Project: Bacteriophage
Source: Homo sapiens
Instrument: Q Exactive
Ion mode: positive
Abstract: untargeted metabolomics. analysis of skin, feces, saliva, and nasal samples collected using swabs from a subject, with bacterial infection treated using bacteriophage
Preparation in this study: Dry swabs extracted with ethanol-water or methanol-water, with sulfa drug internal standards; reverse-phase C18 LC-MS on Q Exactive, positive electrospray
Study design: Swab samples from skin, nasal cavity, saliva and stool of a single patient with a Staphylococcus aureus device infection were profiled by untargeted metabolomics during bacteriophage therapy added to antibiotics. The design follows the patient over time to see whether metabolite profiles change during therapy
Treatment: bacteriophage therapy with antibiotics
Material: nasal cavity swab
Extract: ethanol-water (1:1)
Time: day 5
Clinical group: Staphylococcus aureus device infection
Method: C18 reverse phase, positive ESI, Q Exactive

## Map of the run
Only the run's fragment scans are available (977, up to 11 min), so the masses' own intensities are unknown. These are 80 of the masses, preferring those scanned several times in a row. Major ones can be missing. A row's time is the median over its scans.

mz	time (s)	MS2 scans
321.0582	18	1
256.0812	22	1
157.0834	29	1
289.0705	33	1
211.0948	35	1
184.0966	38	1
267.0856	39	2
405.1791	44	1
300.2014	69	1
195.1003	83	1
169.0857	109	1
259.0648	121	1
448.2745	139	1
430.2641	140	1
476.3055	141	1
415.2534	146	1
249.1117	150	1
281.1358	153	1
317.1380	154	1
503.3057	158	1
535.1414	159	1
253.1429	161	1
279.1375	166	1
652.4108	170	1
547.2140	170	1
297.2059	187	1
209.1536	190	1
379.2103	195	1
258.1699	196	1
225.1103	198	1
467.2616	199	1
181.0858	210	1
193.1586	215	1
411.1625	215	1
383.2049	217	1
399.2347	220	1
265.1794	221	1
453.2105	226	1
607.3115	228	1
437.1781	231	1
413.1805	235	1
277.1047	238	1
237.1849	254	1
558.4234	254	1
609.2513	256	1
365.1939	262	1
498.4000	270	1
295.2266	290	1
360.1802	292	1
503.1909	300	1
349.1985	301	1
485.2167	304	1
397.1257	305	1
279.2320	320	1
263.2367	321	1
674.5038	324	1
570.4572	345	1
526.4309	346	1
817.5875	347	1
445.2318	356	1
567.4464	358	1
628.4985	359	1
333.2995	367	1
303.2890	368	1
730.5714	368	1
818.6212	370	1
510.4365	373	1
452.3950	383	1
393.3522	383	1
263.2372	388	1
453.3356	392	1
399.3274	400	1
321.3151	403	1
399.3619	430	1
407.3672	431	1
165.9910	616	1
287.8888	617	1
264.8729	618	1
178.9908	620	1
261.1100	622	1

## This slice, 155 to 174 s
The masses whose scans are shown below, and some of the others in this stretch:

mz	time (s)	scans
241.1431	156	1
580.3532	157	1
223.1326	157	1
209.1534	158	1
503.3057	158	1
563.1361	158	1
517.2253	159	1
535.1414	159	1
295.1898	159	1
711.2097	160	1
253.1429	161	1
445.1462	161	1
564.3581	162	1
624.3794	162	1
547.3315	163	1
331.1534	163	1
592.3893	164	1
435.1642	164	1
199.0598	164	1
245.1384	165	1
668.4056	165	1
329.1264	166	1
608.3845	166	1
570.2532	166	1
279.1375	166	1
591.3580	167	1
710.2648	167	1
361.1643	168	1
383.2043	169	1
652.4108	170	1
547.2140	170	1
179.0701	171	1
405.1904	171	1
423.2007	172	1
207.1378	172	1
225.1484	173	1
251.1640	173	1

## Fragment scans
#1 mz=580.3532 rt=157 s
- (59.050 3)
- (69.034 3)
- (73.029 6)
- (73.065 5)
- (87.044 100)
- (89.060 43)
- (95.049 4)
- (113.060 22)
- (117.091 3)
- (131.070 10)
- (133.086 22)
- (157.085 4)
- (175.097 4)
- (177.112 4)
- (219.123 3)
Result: Best ion formula, uncertain: C24H54NO14+.
Candidates for C24H50O14 [M+NH4]+, with the chance of each: OCCOCCOCCOCCOCCOCCOCCOCCOCCOCCOCCOCCOO 20%; OCCOCCOCCOCCOCCOCCOOCCOCCOCCOCCOCCOCCO 4%; not listed 76%

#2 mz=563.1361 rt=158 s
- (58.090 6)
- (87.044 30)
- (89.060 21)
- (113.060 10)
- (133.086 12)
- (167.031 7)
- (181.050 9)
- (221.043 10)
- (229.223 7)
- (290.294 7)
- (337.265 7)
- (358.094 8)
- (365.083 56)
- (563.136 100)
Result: Tentatively COc1cc(C(=O)OCC2OC(Oc3c(OC)cc(C(=O)O)cc3OC)C(O)C(O)C2O)cc(OC)c1O or a related isomer (C24H28O14, [M+Na]+). Class: Tannins.
Candidates for C24H28O14 [M+Na]+, with the chance of each: COc1cc(C(=O)OCC2OC(Oc3c(OC)cc(C(=O)O)cc3OC)C(O)C(O)C2O)cc(OC)c1O 43%; COc1cc(C(=O)OCC2OC(OC(=O)c3cc(OC)c(O)c(OC)c3)C(O)C(O)C2O)cc(OC)c1O 28%; not listed 29%

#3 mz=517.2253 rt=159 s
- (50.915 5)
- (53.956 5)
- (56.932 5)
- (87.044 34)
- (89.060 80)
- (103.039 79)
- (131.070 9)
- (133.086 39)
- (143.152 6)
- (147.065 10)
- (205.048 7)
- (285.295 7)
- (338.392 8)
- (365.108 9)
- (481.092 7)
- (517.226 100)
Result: Ion C22H38NaO12+, likely [M+Na]+ of C22H38O12; structure open.

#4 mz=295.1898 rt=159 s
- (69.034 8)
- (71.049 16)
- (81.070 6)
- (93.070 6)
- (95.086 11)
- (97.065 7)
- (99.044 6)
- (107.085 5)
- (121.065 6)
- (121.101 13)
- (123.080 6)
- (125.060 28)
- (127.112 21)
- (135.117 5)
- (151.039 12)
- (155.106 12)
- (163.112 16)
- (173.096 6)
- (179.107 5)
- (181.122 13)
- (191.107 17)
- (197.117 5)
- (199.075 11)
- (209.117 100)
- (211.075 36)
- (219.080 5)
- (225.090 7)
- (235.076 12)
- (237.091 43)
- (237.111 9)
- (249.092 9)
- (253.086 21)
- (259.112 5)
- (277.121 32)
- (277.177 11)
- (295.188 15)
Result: Ion C17H27O4+, likely [M+H]+ of C17H26O4; structure open.

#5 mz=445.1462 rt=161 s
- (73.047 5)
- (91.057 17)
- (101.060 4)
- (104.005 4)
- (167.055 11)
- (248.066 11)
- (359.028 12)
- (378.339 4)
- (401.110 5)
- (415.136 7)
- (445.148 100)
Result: Likely siloxane background ion.

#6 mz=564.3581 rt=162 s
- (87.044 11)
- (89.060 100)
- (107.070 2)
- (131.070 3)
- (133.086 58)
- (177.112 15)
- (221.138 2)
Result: Neutral formula C24H50O13 ([M+NH4]+); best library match dodecaethylene glycol, SMILES OCCOCCOCCOCCOCCOCCOCCOCCOCCOCCOCCOCCO. Regioisomers cannot be ruled out by MS2.

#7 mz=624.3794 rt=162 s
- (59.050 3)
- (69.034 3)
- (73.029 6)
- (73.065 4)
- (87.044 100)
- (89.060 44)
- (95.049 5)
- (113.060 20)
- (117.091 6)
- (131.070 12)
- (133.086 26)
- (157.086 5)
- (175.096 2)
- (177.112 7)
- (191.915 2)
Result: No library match. No confident formula. By mass alone: 133.086 C6H13O3+, 131.070 C6H11O3+, 113.060 C6H9O2+, 89.060 C4H9O2+, 87.044 C4H7O2+. Often a marker: 133.086 (polyethylene glycol unit), 89.060 (polyethylene glycol unit); isomers are possible.

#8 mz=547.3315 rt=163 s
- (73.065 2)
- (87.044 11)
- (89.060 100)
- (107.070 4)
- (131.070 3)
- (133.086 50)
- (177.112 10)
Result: Appears at about the same time as scan 6, and together they fit one molecule, C24H50O13, as [M+NH4]+ there and [M+H]+ here. [M+H]+ of C24H50O13; best candidate, uncertain: dodecaethylene glycol, OCCOCCOCCOCCOCCOCCOCCOCCOCCOCCOCCOCCO.
Candidates for C24H50O13 [M+H]+, with the chance of each: dodecaethylene glycol, OCCOCCOCCOCCOCCOCCOCCOCCOCCOCCOCCOCCO 60%; not listed 40%

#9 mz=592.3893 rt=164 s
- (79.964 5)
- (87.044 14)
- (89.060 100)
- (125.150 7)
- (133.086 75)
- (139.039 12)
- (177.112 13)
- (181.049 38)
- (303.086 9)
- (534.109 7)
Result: Ion C26H58NO13+, likely [M+NH4]+ of C26H54O13; structure open.
Candidates for C26H54O13 [M+NH4]+, with the chance of each: CCOCCOCCOCCOCCOCCOCCOCCOCCOCCOCCOCCOCCO 16%; OCCOCCOCCOCCOCCOCCCCOCCOCCOCCOCCOCCOCCO 9%; not listed 75%

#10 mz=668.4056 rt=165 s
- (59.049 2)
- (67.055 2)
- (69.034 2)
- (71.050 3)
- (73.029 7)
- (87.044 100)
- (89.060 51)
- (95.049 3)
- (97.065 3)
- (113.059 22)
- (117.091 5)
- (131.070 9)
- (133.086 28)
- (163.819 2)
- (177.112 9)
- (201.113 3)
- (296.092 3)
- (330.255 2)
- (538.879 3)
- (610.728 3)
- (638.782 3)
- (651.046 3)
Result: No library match. No confident formula. By mass alone: 133.086 C6H13O3+, 131.070 C6H11O3+, 113.059 C6H9O2+, 89.060 C4H9O2+, 87.044 C4H7O2+. Often a marker: 133.086 (polyethylene glycol unit), 89.060 (polyethylene glycol unit); isomers are possible.

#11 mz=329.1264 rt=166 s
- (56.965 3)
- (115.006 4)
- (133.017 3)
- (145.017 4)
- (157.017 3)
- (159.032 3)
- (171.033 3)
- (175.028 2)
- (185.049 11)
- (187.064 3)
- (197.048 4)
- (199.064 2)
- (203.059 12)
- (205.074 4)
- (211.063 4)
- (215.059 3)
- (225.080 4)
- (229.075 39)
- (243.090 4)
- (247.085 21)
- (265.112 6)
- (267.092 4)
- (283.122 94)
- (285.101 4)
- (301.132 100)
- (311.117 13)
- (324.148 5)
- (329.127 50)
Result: Likely metal adduct ion.

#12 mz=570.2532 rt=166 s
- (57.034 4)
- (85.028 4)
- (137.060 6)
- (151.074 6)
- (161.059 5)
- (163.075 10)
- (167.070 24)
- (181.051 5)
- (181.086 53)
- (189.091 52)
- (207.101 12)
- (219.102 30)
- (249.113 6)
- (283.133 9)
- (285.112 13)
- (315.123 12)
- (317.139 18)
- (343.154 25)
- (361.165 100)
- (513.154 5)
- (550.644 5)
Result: Tentatively COc1cc(C2Oc3c(OC)cc(CCCO)cc3C2COC2OC(CO)C(O)C(O)C2O)cc(OC)c1O or a related isomer (C27H36O12, [M+NH4]+).

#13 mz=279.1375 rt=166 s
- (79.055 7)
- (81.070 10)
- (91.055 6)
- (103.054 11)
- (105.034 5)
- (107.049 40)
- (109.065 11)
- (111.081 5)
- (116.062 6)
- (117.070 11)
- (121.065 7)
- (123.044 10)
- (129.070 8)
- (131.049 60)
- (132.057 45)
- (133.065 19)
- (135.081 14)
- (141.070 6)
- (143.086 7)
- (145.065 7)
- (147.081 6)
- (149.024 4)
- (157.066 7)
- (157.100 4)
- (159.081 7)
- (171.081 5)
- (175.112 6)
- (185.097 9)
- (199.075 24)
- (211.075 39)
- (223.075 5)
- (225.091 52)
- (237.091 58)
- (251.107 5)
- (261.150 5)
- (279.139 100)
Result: Ion C19H19O2+, likely [M+H]+ of C19H18O2; structure open.
Candidates, with the chance of each: Oc1ccc2cc1Oc1ccc(cc1)CCC=CC=CC2 as [M+H]+ 26%; Oc1ccc2cc1Oc1ccc(cc1)CCC=CC(O)CC2 as [M+H-H2O]+ 4%; not listed 70%

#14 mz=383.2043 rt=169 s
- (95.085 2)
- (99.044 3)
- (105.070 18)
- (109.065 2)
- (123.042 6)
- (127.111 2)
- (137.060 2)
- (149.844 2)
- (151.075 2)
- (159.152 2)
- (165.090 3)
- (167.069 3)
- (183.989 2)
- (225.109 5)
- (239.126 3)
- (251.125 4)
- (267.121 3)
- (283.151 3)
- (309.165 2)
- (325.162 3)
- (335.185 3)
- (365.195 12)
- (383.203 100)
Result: Ion C18H32NaO7+, likely [M+Na]+ of C18H32O7; structure open. A better scan would help confirm this.

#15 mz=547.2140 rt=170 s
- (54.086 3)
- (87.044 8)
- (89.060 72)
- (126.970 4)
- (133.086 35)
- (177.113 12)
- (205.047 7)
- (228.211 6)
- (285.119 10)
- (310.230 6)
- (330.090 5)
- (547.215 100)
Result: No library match. No confident formula. By mass alone: 133.086 C6H13O3+, 89.060 C4H9O2+, 87.044 C4H7O2+. Often a marker: 133.086 (polyethylene glycol unit), 89.060 (polyethylene glycol unit); isomers are possible.

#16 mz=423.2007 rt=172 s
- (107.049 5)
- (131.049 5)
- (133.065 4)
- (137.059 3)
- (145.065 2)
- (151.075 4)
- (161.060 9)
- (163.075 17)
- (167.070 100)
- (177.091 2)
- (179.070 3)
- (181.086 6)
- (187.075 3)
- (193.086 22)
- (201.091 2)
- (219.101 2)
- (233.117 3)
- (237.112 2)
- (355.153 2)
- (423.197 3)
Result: [M+H]+ of C22H30O8; best candidate, uncertain: 5,5'-Dimethoxysecoisolariciresinol, COc1cc(CC(CO)C(CO)Cc2cc(OC)c(O)c(OC)c2)cc(OC)c1O.
Candidates for C22H30O8 [M+H]+, with the chance of each: 5,5'-Dimethoxysecoisolariciresinol, COc1cc(CC(CO)C(CO)Cc2cc(OC)c(O)c(OC)c2)cc(OC)c1O 56%; COc1cc(CC(O)C(O)CC(O)CCc2cc(OC)c(O)c(OC)c2)ccc1O 4%; not listed 40%

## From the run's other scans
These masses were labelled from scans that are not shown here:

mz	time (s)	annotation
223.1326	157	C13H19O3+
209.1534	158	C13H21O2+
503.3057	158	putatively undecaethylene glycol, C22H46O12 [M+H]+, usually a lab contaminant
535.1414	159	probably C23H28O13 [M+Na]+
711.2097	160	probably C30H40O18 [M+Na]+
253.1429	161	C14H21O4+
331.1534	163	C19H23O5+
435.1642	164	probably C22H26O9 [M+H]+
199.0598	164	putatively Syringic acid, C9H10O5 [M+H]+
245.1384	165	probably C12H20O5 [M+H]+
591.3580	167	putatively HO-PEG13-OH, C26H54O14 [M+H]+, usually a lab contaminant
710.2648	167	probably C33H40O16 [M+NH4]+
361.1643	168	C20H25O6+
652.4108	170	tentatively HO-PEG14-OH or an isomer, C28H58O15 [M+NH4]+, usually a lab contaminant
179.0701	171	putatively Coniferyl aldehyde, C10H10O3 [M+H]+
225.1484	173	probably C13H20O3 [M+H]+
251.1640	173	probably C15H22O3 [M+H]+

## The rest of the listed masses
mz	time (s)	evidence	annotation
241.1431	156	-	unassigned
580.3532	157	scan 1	tentatively C24H54NO14+, in a PEG-type series, so probably a contaminant
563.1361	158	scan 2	tentatively COc1cc(C(=O)OCC2OC(Oc3c(OC)cc(C(=O)O)cc3OC)C(O)C(O)C2O)cc(OC)c1O or an isomer, C24H28O14 [M+Na]+
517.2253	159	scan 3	probably C22H38O12 [M+Na]+
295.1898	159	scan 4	probably C17H26O4 [M+H]+
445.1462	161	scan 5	probably a siloxane background ion
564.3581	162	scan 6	putatively dodecaethylene glycol, C24H50O13 [M+NH4]+, usually a lab contaminant
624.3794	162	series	likely a PEG-type polymer or detergent, in a series 44.026 Da apart in neutral mass
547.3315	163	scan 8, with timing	probably [M+H]+ of the molecule that gives 564.3581 (putatively dodecaethylene glycol), usually a lab contaminant
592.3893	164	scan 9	probably C26H54O13 [M+NH4]+, in a PEG-type series, so probably a contaminant
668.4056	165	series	likely a PEG-type polymer or detergent, in a series 44.026 Da apart in neutral mass
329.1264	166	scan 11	probably a metal adduct ion
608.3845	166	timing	probably [M+NH4]+ of the molecule that gives 591.3580 (putatively HO-PEG13-OH), usually a lab contaminant
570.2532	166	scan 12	tentatively COc1cc(C2Oc3c(OC)cc(CCCO)cc3C2COC2OC(CO)C(O)C(O)C2O)cc(OC)c1O or an isomer, C27H36O12 [M+NH4]+
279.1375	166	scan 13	probably C19H18O2 [M+H]+
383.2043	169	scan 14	probably C18H32O7 [M+Na]+
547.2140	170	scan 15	unassigned
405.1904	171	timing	probably [M+H-H2O]+ of the molecule that gives 423.2007 (tentatively 5,5'-Dimethoxysecoisolariciresinol)
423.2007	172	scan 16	tentatively 5,5'-Dimethoxysecoisolariciresinol, C22H30O8 [M+H]+
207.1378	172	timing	probably [M+H-H2O]+ of the molecule that gives 225.1484 (C13H20O3)

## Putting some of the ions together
- At 162 s, 2 masses probably come from one molecule, putatively dodecaethylene glycol (C24H50O13), usually a lab contaminant: 564.3581 [M+NH4]+ and 547.3315 [M+H]+.
- At 167 s, 2 masses probably come from one molecule, putatively HO-PEG13-OH (C26H54O14), usually a lab contaminant: 591.3580 [M+H]+ and 608.3845 [M+NH4]+.
- At 172 s, 2 masses probably come from one molecule, tentatively 5,5'-Dimethoxysecoisolariciresinol (C22H30O8): 423.2007 [M+H]+ and 405.1904 [M+H-H2O]+.
- At 173 s, 2 masses probably come from one molecule, C13H20O3: 225.1484 [M+H]+ and 207.1378 [M+H-H2O]+.